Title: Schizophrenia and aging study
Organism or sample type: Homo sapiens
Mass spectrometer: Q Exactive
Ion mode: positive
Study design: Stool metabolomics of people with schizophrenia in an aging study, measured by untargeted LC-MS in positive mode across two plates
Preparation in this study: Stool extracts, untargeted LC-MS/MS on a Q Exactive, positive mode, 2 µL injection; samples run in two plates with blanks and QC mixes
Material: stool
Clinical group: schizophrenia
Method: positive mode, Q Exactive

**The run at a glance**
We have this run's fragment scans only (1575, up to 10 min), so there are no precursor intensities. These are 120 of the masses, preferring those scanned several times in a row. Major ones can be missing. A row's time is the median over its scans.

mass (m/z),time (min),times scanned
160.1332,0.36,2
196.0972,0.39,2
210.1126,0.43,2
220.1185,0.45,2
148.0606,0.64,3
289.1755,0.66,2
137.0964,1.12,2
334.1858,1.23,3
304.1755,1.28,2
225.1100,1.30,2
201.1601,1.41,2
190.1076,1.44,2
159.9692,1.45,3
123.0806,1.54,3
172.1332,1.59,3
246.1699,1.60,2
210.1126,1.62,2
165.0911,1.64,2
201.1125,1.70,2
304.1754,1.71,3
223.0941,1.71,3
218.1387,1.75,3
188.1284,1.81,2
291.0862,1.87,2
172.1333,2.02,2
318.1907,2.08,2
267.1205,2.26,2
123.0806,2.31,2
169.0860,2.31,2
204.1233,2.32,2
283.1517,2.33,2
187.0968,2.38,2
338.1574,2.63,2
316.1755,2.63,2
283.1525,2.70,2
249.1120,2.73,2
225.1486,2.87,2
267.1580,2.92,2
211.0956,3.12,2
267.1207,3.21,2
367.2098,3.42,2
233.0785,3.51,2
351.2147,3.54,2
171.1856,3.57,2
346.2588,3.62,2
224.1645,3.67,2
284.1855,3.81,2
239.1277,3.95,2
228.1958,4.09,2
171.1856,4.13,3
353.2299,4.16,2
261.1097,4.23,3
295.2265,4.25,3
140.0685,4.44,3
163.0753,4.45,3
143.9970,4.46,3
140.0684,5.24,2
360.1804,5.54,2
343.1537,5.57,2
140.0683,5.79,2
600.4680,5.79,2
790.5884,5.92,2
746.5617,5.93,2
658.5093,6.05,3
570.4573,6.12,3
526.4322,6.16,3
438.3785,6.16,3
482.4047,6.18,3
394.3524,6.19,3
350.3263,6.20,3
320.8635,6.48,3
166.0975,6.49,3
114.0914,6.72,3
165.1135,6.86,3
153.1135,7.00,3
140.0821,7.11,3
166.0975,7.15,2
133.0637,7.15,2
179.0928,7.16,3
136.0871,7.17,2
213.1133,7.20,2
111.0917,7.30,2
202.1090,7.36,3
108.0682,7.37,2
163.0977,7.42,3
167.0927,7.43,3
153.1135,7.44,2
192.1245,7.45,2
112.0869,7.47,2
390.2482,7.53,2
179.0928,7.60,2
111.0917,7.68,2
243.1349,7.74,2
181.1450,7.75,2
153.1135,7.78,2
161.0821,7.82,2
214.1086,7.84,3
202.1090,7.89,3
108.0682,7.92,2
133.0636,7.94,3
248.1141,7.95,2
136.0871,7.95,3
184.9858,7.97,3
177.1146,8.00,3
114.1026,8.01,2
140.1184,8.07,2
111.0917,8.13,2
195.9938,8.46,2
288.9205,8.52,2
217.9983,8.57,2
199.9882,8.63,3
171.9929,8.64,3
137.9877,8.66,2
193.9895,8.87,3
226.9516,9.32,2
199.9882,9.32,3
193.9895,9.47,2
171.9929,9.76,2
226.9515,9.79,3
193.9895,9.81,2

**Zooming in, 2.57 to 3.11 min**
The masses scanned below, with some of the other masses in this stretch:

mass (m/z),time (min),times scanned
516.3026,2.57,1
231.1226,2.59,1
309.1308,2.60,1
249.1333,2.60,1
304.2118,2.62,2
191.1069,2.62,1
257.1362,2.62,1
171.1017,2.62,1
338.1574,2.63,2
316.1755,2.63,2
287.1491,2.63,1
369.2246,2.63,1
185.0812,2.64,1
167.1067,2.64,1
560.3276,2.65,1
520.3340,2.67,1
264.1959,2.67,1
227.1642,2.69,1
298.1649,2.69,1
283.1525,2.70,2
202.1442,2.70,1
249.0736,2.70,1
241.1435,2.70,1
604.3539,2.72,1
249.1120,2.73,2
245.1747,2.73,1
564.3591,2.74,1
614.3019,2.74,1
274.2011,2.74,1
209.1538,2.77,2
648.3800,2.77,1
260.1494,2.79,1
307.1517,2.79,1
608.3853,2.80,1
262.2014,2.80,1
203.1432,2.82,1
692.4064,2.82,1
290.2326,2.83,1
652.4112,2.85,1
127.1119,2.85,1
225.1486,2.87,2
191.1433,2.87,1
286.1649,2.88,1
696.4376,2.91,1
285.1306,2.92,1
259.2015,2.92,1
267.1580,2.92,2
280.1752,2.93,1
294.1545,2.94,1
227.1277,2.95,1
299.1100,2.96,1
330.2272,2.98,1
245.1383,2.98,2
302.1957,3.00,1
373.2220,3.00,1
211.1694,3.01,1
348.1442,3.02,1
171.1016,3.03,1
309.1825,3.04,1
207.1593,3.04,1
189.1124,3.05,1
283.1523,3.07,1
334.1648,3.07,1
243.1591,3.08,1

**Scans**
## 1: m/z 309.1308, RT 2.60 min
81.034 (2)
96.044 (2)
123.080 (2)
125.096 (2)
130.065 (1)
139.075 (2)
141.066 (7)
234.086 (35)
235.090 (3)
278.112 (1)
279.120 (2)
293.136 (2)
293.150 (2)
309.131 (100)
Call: Likely formula C14H22O6 ([M+Na]+, ion C14H22NaO6+). Class: Benzene and substituted derivatives.
Ranked candidates for C14H22O6 [M+Na]+:
COc1cc(CCCO)cc(OC)c1OC(CO)CO 30%
not listed 70%
Annotated peaks:
m/z 309.131 C14H22NaO6+ precursor
m/z 279.120 C13H20NaO5+ loss of CH2O
m/z 234.086 C11H15NaO4+•
m/z 139.075 C8H11O2+
m/z 125.096 C8H13O+
m/z 123.080 C8H11O+
m/z 81.034 C5H5O+

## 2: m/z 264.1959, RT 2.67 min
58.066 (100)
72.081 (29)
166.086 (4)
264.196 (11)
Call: Likely formula C16H25NO2 ([M+H]+, ion C16H26NO2+).
Ranked candidates for C16H25NO2 [M+H]+:
Tramadol, COc1cccc(C2(O)CCCCC2CN(C)C)c1 22%
Desvenlafaxine, CN(C)CC(c1ccc(O)cc1)C1(O)CCCCC1 16%
not listed 62%
Annotated peaks:
m/z 264.196 C16H26NO2+ precursor
m/z 166.086 C9H12NO2+ loss of C7H14
m/z 72.081 C4H10N+
m/z 58.066 C3H8N+

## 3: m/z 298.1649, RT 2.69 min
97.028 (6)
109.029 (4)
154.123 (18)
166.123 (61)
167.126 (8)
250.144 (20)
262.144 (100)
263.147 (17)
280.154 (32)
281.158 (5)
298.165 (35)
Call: Ion formula C15H24NO5+; adduct and structure open.
Annotated peaks:
m/z 298.165 C15H24NO5+ precursor
m/z 280.154 C15H22NO4+ loss of H2O
m/z 262.144 C15H20NO3+ loss of 2 H2O
m/z 250.144 C14H20NO3+ loss of CH4O2
m/z 166.123 C10H16NO+
m/z 154.123 C9H16NO+
m/z 109.029 C6H5O2+
m/z 97.028 C5H5O2+

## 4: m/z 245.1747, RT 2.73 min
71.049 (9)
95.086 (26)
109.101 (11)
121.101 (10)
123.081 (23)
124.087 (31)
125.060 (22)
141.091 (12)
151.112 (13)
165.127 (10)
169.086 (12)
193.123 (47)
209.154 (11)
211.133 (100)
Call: Likely formula C13H24O4 ([M+H]+, ion C13H25O4+).
Annotated peaks:
m/z 211.133 C12H19O3+
m/z 209.154 C13H21O2+ loss of 2 H2O
m/z 193.123 C12H17O2+
m/z 165.127 C11H17O+
m/z 151.112 C10H15O+
m/z 141.091 C8H13O2+
m/z 125.060 C7H9O2+
m/z 123.081 C8H11O+
m/z 121.101 C9H13+
m/z 109.101 C8H13+
m/z 95.086 C7H11+
m/z 71.049 C4H7O+

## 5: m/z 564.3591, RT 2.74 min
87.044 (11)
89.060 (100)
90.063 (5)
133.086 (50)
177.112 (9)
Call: Level 3: C24H50O13 | [M+NH4]+ | dodecaethylene glycol or isomer | OCCOCCOCCOCCOCCOCCOCCOCCOCCOCCOCCOCCO.
Annotated peaks:
m/z 177.112 C8H17O4+
m/z 133.086 C6H13O3+
m/z 89.060 C4H9O2+
m/z 87.044 C4H7O2+

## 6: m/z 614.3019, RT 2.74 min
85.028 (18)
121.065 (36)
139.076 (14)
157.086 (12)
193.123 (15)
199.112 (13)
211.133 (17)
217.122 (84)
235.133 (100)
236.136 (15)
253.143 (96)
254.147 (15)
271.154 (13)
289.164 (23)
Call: Likely formula C26H44O15 ([M+NH4]+, ion C26H48NO15+).
Annotated peaks:
m/z 289.164 C14H25O6+
m/z 271.154 C14H23O5+
m/z 253.143 C14H21O4+
m/z 235.133 C14H19O3+
m/z 217.122 C14H17O2+
m/z 211.133 C12H19O3+
m/z 199.112 C14H15O+
m/z 193.123 C12H17O2+
m/z 157.086 C8H13O3+
m/z 139.076 C8H11O2+
m/z 121.065 C8H9O+
m/z 85.028 C4H5O2+

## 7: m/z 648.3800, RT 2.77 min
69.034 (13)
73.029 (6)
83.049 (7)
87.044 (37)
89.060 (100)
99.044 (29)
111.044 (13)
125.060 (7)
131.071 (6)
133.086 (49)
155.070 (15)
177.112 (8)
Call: Likely formula C28H54O15 ([M+NH4]+, ion C28H58NO15+).
Ranked candidates for C28H54O15 [M+NH4]+:
OCCOCCOCCOCCOCCOCCOC1COC2C(OCCOCCOCCOCCOCCO)COC12 (in silico) 14%
not listed 86%
Annotated peaks:
m/z 177.112 C8H17O4+
m/z 155.070 C8H11O3+
m/z 133.086 C6H13O3+
m/z 131.071 C6H11O3+
m/z 125.060 C7H9O2+
m/z 111.044 C6H7O2+
m/z 99.044 C5H7O2+
m/z 89.060 C4H9O2+
m/z 87.044 C4H7O2+
m/z 83.049 C5H7O+
m/z 73.029 C3H5O2+
m/z 69.034 C4H5O+

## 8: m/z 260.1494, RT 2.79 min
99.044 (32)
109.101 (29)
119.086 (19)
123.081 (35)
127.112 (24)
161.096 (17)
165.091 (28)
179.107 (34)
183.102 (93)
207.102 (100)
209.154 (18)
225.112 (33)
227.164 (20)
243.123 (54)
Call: Ion formula C12H22NO5+; adduct and structure open.
Annotated peaks:
m/z 243.123 C12H19O5+ loss of NH3
m/z 225.112 C12H17O4+ loss of H2O + NH3
m/z 207.102 C12H15O3+ loss of 2 H2O + NH3
m/z 183.102 C10H15O3+ loss of C2H7NO2
m/z 179.107 C11H15O2+
m/z 165.091 C10H13O2+
m/z 161.096 C11H13O+
m/z 127.112 C8H15O+
m/z 123.081 C8H11O+
m/z 119.086 C9H11+
m/z 109.101 C8H13+
m/z 99.044 C5H7O2+

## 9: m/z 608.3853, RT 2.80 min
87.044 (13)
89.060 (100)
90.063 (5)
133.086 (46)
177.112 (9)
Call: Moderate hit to HO-PEG13-OH, OCCOCCOCCOCCOCCOCCOCCOCCOCCOCCOCCOCCOCCO; C26H54O14 as [M+NH4]+. The formula is firmer than the structure.
Annotated peaks:
m/z 177.112 C8H17O4+
m/z 133.086 C6H13O3+
m/z 89.060 C4H9O2+
m/z 87.044 C4H7O2+

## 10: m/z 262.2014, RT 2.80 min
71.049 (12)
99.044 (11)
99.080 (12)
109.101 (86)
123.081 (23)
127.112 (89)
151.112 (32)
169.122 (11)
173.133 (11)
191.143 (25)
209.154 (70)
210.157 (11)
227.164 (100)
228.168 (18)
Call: Elutes with scan 4, and together they fit one molecule, C13H24O4, as [M+H]+ there and [M+NH4]+ here. So this ion is probably C13H28NO4+.
Ranked candidates for C13H24O4 [M+NH4]+:
CC(=O)CCC(O)C1(C)CCC(C(C)(C)O)O1 11%
not listed 89%
Annotated peaks:
m/z 227.164 C13H23O3+ loss of H2O + NH3
m/z 209.154 C13H21O2+ loss of 2 H2O + NH3
m/z 191.143 C13H19O+
m/z 173.133 C13H17+
m/z 169.122 C10H17O2+
m/z 151.112 C10H15O+
m/z 127.112 C8H15O+
m/z 123.081 C8H11O+
m/z 109.101 C8H13+
m/z 99.080 C6H11O+
m/z 99.044 C5H7O2+
m/z 71.049 C4H7O+

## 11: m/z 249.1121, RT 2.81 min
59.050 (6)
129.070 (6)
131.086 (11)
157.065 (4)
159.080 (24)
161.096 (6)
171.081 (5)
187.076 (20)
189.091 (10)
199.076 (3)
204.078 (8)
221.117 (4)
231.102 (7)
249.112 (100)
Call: Ion formula C14H17O4+; adduct and structure open.
Annotated peaks:
m/z 249.112 C14H17O4+ precursor
m/z 231.102 C14H15O3+ loss of H2O
m/z 221.117 C13H17O3+ loss of CO
m/z 204.078 C12H12O3+•
m/z 199.076 C13H11O2+
m/z 189.091 C12H13O2+ loss of C2H4O2
m/z 187.076 C12H11O2+ loss of C2H6O2
m/z 171.081 C12H11O+ loss of C2H6O3
m/z 161.096 C11H13O+ loss of C3H4O3
m/z 159.080 C11H11O+ loss of C3H6O3
m/z 157.065 C11H9O+ loss of C3H8O3
m/z 131.086 C10H11+
m/z 129.070 C10H9+
m/z 59.050 C3H7O+

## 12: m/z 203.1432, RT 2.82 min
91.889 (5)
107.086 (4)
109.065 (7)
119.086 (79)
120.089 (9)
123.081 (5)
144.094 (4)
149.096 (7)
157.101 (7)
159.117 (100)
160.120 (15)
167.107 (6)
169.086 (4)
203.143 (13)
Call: Ion formula C14H19O+; adduct and structure open.
Annotated peaks:
m/z 203.143 C14H19O+ precursor
m/z 159.117 C12H15+ loss of C2H4O
m/z 157.101 C12H13+ loss of C2H6O
m/z 149.096 C10H13O+ loss of C4H6
m/z 123.081 C8H11O+ loss of C6H8
m/z 119.086 C9H11+ loss of C5H8O
m/z 109.065 C7H9O+ loss of C7H10
m/z 107.086 C8H11+ loss of C6H8O

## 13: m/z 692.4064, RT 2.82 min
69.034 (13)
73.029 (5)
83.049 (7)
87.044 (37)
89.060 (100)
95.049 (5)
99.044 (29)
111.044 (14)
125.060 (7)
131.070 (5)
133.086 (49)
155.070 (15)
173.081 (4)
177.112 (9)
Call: Likely formula C30H58O16 ([M+NH4]+, ion C30H62NO16+).
Annotated peaks:
m/z 177.112 C8H17O4+
m/z 173.081 C8H13O4+
m/z 155.070 C8H11O3+
m/z 133.086 C6H13O3+
m/z 131.070 C6H11O3+
m/z 125.060 C7H9O2+
m/z 111.044 C6H7O2+
m/z 99.044 C5H7O2+
m/z 95.049 C6H7O+
m/z 89.060 C4H9O2+
m/z 87.044 C4H7O2+
m/z 83.049 C5H7O+
m/z 73.029 C3H5O2+
m/z 69.034 C4H5O+

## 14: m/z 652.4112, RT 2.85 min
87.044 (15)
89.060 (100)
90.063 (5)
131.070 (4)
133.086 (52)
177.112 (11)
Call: Level 3: C28H58O15 | [M+NH4]+ | HO-PEG14-OH or isomer | OCCOCCOCCOCCOCCOCCOCCOCCOCCOCCOCCOCCOCCOCCO.
Annotated peaks:
m/z 177.112 C8H17O4+
m/z 133.086 C6H13O3+
m/z 131.070 C6H11O3+
m/z 89.060 C4H9O2+
m/z 87.044 C4H7O2+

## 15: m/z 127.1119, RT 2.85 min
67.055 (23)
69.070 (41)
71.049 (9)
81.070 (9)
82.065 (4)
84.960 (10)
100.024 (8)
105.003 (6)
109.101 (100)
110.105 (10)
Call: Ion formula C8H15O+; adduct and structure open.
Ranked candidates for C8H14O [M+H]+:
sulcatone, CC(=O)CCC=C(C)C 32%
5-Octen-2-one, CCC=CCCC(C)=O 5%
5-Methyl-5-hepten-2-one, CC=C(C)CCC(C)=O 5%
not listed 58%
Annotated peaks:
m/z 109.101 C8H13+ loss of H2O
m/z 81.070 C6H9+ loss of C2H6O
m/z 71.049 C4H7O+ loss of C4H8
m/z 69.070 C5H9+ loss of C3H6O
m/z 67.055 C5H7+ loss of C3H8O

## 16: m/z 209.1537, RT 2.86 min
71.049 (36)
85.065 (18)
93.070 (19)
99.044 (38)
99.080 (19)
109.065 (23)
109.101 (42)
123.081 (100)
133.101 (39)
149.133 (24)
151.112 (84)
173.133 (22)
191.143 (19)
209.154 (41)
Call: Ion formula C13H21O2+; adduct and structure open.
Annotated peaks:
m/z 209.154 C13H21O2+ precursor
m/z 191.143 C13H19O+ loss of H2O
m/z 173.133 C13H17+ loss of 2 H2O
m/z 151.112 C10H15O+ loss of C3H6O
m/z 149.133 C11H17+ loss of C2H4O2
m/z 133.101 C10H13+ loss of C3H8O2
m/z 123.081 C8H11O+ loss of C5H10O
m/z 109.101 C8H13+
m/z 109.065 C7H9O+
m/z 99.080 C6H11O+
m/z 99.044 C5H7O2+
m/z 93.070 C7H9+
m/z 85.065 C5H9O+
m/z 71.049 C4H7O+

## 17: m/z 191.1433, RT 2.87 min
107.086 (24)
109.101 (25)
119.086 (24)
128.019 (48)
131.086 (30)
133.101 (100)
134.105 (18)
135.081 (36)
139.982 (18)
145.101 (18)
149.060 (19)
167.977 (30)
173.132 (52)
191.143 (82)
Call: Ion formula C13H19O+; adduct and structure open.
Annotated peaks:
m/z 191.143 C13H19O+ precursor
m/z 173.132 C13H17+ loss of H2O
m/z 145.101 C11H13+ loss of C2H6O
m/z 135.081 C9H11O+ loss of C4H8
m/z 133.101 C10H13+ loss of C3H6O
m/z 131.086 C10H11+ loss of C3H8O
m/z 119.086 C9H11+ loss of C4H8O
m/z 109.101 C8H13+ loss of C5H6O
m/z 107.086 C8H11+ loss of C5H8O

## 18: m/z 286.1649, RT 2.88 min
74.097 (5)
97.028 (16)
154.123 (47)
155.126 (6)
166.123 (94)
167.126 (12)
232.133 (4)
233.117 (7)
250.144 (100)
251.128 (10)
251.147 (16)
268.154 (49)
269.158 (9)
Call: Ion formula C14H24NO5+; adduct and structure open.
Annotated peaks:
m/z 268.154 C14H22NO4+ loss of H2O
m/z 251.128 C14H19O4+ loss of H2O + NH3
m/z 250.144 C14H20NO3+ loss of 2 H2O
m/z 233.117 C14H17O3+ loss of 2 H2O + NH3
m/z 232.133 C14H18NO2+ loss of 3 H2O
m/z 166.123 C10H16NO+
m/z 154.123 C9H16NO+
m/z 97.028 C5H5O2+
m/z 74.097 C4H12N+

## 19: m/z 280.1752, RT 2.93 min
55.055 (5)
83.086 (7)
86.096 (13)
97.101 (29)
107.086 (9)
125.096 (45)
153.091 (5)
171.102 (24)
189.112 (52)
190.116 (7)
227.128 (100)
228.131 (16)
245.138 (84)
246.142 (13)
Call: Ion formula C12H26NO6+; adduct and structure open.
Annotated peaks:
m/z 245.138 C12H21O5+ loss of H2O + NH3
m/z 227.128 C12H19O4+ loss of 2 H2O + NH3
m/z 189.112 C9H17O4+ loss of C3H9NO2
m/z 171.102 C9H15O3+
m/z 153.091 C9H13O2+
m/z 125.096 C8H13O+
m/z 107.086 C8H11+
m/z 97.101 C7H13+
m/z 83.086 C6H11+
m/z 55.055 C4H7+

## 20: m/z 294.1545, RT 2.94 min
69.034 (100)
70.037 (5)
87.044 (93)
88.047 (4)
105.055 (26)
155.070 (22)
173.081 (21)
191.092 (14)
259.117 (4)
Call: Likely 3R-[3R-(3R-Hydroxybutyryloxy)-butyryloxy)buteric acid, CC(O)CC(=O)OC(C)CC(=O)OC(C)CC(=O)O (C12H20O7, [M+NH4]+).
Ranked candidates for C12H20O7 [M+NH4]+:
3R-[3R-(3R-Hydroxybutyryloxy)-butyryloxy)buteric acid, CC(O)CC(=O)OC(C)CC(=O)OC(C)CC(=O)O 71%
2-[3-(4-hydroxybutanoyloxy)butanoyloxy]butanoic acid, CCC(OC(=O)CC(C)OC(=O)CCCO)C(=O)O 4%
not listed 25%
Annotated peaks:
m/z 259.117 C12H19O6+ loss of H2O + NH3
m/z 191.092 C8H15O5+
m/z 173.081 C8H13O4+
m/z 155.070 C8H11O3+
m/z 105.055 C4H9O3+
m/z 87.044 C4H7O2+
m/z 69.034 C4H5O+

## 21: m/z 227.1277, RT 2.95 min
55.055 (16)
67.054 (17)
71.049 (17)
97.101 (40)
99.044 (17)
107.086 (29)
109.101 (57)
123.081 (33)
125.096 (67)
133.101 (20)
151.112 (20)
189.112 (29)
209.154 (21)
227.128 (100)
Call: Ion formula C12H19O4+; adduct and structure open. Possibly formed in the source.
Annotated peaks:
m/z 227.128 C12H19O4+ precursor
m/z 189.112 C9H17O4+ loss of C3H2
m/z 151.112 C10H15O+ loss of C2H4O3
m/z 133.101 C10H13+ loss of C2H6O4
m/z 125.096 C8H13O+
m/z 123.081 C8H11O+
m/z 109.101 C8H13+
m/z 107.086 C8H11+
m/z 99.044 C5H7O2+
m/z 97.101 C7H13+
m/z 71.049 C4H7O+
m/z 67.054 C5H7+
m/z 55.055 C4H7+

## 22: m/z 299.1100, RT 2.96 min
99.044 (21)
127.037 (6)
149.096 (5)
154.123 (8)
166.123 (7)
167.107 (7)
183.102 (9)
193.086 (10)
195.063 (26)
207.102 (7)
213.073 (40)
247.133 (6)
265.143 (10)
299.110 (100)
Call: Appears at about the same time as scan 20, and the two masses fit one molecule, C12H20O7, as [M+NH4]+ there and [M+Na]+ here. Without that clue: Low-mass fragments fit 149.096 C10H13O+, 99.044 C5H7O2+. No confident formula. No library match.

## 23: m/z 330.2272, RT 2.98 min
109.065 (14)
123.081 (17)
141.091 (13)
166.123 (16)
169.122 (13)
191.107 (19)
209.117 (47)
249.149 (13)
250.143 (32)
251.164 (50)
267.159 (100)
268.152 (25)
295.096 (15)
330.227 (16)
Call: Ion formula C17H32NO5+; adduct and structure open.
Annotated peaks:
m/z 330.227 C17H32NO5+ precursor
m/z 267.159 C15H23O4+
m/z 251.164 C15H23O3+
m/z 250.143 C14H20NO3+
m/z 249.149 C15H21O3+
m/z 169.122 C10H17O2+
m/z 166.123 C10H16NO+
m/z 141.091 C8H13O2+
m/z 123.081 C8H11O+
m/z 109.065 C7H9O+

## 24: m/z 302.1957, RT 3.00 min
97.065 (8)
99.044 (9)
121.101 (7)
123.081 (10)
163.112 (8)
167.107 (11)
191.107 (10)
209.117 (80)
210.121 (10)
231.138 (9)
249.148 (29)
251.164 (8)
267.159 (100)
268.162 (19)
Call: Likely formula C15H24O5 ([M+NH4]+, ion C15H28NO5+).
Annotated peaks:
m/z 267.159 C15H23O4+ loss of H2O + NH3
m/z 249.148 C15H21O3+ loss of 2 H2O + NH3
m/z 231.138 C15H19O2+
m/z 209.117 C12H17O3+
m/z 191.107 C12H15O2+
m/z 167.107 C10H15O2+
m/z 163.112 C11H15O+
m/z 123.081 C8H11O+
m/z 121.101 C9H13+
m/z 99.044 C5H7O2+
m/z 97.065 C6H9O+

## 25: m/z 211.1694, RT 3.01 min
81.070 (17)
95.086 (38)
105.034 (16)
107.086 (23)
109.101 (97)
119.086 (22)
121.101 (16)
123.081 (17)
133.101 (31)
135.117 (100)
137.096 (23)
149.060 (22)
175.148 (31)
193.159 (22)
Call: Ion formula C13H23O2+; adduct and structure open.
Annotated peaks:
m/z 193.159 C13H21O+ loss of H2O
m/z 175.148 C13H19+ loss of 2 H2O
m/z 137.096 C9H13O+ loss of C4H10O
m/z 135.117 C10H15+ loss of C3H8O2
m/z 133.101 C10H13+
m/z 123.081 C8H11O+ loss of C5H12O
m/z 121.101 C9H13+ loss of C4H10O2
m/z 109.101 C8H13+
m/z 107.086 C8H11+
m/z 95.086 C7H11+
m/z 81.070 C6H9+

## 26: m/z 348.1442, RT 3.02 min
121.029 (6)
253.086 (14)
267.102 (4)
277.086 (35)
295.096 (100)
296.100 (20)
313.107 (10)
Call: Likely formula C18H18O6 ([M+NH4]+, ion C18H22NO6+).
Ranked candidates for C18H18O6 [M+NH4]+:
O=C(O)CCc1ccc(Oc2cc(CCC(=O)O)ccc2O)cc1 9%
O=C(O)CCc1ccc(O)c(-c2cc(CCC(=O)O)ccc2O)c1 8%
O=C(O)CC(c1cccc(O)c1)C(CC(=O)O)c1cccc(O)c1 (in silico) 3%
not listed 80%
Annotated peaks:
m/z 313.107 C18H17O5+ loss of H2O + NH3
m/z 295.096 C18H15O4+ loss of 2 H2O + NH3
m/z 277.086 C18H13O3+
m/z 267.102 C17H15O3+
m/z 253.086 C16H13O3+
m/z 121.029 C7H5O2+

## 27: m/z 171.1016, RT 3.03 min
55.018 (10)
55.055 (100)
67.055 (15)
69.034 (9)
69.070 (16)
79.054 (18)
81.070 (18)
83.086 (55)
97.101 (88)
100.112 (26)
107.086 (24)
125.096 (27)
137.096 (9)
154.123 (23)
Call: Ion formula C9H15O3+; adduct and structure open.
Annotated peaks:
m/z 125.096 C8H13O+ loss of CH2O2
m/z 107.086 C8H11+ loss of CH2O2 + H2O
m/z 97.101 C7H13+ loss of C2H2O3
m/z 83.086 C6H11+ loss of C3H4O3
m/z 81.070 C6H9+ loss of C3H6O3
m/z 79.054 C6H7+ loss of C3H8O3
m/z 69.070 C5H9+
m/z 69.034 C4H5O+
m/z 67.055 C5H7+
m/z 55.055 C4H7+
m/z 55.018 C3H3O+

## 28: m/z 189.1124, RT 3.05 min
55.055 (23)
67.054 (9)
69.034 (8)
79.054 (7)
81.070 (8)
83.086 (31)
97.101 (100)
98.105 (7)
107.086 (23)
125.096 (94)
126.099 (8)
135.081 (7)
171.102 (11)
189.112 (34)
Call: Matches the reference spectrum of Azelaic acid. Formula C9H16O4, ion [M+H]+, structure C(=O)(O)CCCCCCCC(=O)O.
Annotated peaks:
m/z 189.112 C9H17O4+ precursor
m/z 171.102 C9H15O3+ loss of H2O
m/z 135.081 C9H11O+ loss of 3 H2O
m/z 125.096 C8H13O+ loss of CH2O2 + H2O
m/z 107.086 C8H11+
m/z 97.101 C7H13+ loss of C2H4O4
m/z 83.086 C6H11+
m/z 81.070 C6H9+
m/z 79.054 C6H7+
m/z 69.034 C4H5O+
m/z 67.054 C5H7+
m/z 55.055 C4H7+

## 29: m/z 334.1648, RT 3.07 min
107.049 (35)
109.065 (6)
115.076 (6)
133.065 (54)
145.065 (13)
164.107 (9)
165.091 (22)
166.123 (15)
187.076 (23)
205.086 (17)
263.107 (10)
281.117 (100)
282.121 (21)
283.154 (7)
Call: Likely formula C18H20O5 ([M+NH4]+, ion C18H24NO5+).
Annotated peaks:
m/z 281.117 C18H17O3+ loss of 2 H2O + NH3
m/z 263.107 C18H15O2+
m/z 205.086 C12H13O3+
m/z 187.076 C12H11O2+
m/z 166.123 C10H16NO+
m/z 165.091 C10H13O2+
m/z 164.107 C10H14NO+
m/z 145.065 C10H9O+
m/z 133.065 C9H9O+
m/z 115.076 C6H11O2+
m/z 109.065 C7H9O+
m/z 107.049 C7H7O+

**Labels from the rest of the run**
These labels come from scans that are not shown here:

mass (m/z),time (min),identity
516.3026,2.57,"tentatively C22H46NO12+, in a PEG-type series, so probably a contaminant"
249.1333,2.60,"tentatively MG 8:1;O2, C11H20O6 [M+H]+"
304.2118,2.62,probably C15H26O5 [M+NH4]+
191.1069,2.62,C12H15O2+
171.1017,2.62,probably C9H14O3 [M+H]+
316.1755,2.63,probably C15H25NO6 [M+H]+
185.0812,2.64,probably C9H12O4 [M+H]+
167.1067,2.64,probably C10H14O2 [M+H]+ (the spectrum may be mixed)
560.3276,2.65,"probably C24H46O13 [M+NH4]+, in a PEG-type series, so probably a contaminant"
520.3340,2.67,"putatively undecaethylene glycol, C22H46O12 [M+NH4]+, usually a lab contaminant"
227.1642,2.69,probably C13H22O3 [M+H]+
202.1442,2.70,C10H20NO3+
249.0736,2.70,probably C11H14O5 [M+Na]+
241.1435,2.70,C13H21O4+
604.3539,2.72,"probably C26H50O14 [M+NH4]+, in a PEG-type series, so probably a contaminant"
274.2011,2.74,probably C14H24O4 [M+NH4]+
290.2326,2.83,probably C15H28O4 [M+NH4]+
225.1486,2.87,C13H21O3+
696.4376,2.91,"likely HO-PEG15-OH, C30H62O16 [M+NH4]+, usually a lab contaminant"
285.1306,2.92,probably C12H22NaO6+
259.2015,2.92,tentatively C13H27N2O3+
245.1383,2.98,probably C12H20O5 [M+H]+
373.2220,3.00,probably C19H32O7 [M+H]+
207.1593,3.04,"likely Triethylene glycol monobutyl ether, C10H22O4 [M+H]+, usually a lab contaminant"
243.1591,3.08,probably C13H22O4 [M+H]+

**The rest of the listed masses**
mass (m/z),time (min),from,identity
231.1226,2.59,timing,probably [M+H-H2O]+ of the molecule that gives 249.1333 (tentatively MG 8:1;O2)
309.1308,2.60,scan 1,probably C14H22O6 [M+Na]+
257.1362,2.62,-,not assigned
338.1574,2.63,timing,probably [M+Na]+ of the molecule that gives 316.1755 (C15H25NO6)
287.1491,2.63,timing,probably [M+H]+ of the molecule that gives 309.1308 (C14H22O6)
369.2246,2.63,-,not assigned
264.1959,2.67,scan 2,probably C16H25NO2 [M+H]+
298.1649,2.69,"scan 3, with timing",probably [M+H-H2O]+ of the molecule that gives 316.1755 (C15H25NO6)
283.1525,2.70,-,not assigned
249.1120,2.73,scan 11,C14H17O4+
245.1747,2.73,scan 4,probably C13H24O4 [M+H]+
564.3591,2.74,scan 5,"tentatively dodecaethylene glycol or an isomer, C24H50O13 [M+NH4]+, usually a lab contaminant"
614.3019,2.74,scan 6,probably C26H44O15 [M+NH4]+
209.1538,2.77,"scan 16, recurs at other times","C13H21O2+ (perhaps background, or a peak's tail)"
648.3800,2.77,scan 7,"probably C28H54O15 [M+NH4]+, in a PEG-type series, so probably a contaminant"
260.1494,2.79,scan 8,C12H22NO5+
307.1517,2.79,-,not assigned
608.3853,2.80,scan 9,"tentatively HO-PEG13-OH or an isomer, C26H54O14 [M+NH4]+, usually a lab contaminant"
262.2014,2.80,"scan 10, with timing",probably [M+NH4]+ of the molecule that gives 245.1747 (C13H24O4)
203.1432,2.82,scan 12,C14H19O+
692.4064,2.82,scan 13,"probably C30H58O16 [M+NH4]+, in a PEG-type series, so probably a contaminant"
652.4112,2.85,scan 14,"tentatively HO-PEG14-OH or an isomer, C28H58O15 [M+NH4]+, usually a lab contaminant"
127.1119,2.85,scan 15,C8H15O+
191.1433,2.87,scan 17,C13H19O+
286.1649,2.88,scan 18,C14H24NO5+
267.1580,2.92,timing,probably [M+H-H2O]+ of the molecule that gives 302.1957 (C15H24O5)
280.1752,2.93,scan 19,C12H26NO6+
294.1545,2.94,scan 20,"likely 3R-[3R-(3R-Hydroxybutyryloxy)-butyryloxy)buteric acid, C12H20O7 [M+NH4]+"
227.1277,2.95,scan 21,C12H19O4+
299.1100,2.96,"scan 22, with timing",probably [M+Na]+ of the molecule that gives 294.1545 (C12H20O7)
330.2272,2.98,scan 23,C17H32NO5+
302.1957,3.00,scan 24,probably C15H24O5 [M+NH4]+
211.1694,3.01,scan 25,C13H23O2+
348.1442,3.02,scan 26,probably C18H18O6 [M+NH4]+
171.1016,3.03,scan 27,C9H15O3+
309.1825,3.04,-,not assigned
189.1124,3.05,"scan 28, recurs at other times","putatively Azelaic acid, C9H16O4 [M+H]+ (perhaps background, or a peak's tail)"
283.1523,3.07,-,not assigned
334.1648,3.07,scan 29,probably C18H20O5 [M+NH4]+

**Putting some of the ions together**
- At 2.60 min, 2 masses probably come from one molecule, C14H22O6: 309.1308 [M+Na]+ and 287.1491 [M+H]+.
- At 2.60 min, 2 masses probably come from one molecule, tentatively MG 8:1;O2 (C11H20O6): 249.1333 [M+H]+ and 231.1226 [M+H-H2O]+.
- At 2.63 min, 3 masses probably come from one molecule, C15H25NO6: 316.1755 [M+H]+, 338.1574 [M+Na]+ and 298.1649 [M+H-H2O]+.
- At 2.73 min, 2 masses probably come from one molecule, C13H24O4: 245.1747 [M+H]+ and 262.2014 [M+NH4]+.
- At 2.94 min, 2 masses probably come from one molecule, likely 3R-[3R-(3R-Hydroxybutyryloxy)-butyryloxy)buteric acid (C12H20O7): 294.1545 [M+NH4]+ and 299.1100 [M+Na]+.
- At 3.00 min, 2 masses probably come from one molecule, C15H24O5: 302.1957 [M+NH4]+ and 267.1580 [M+H-H2O]+.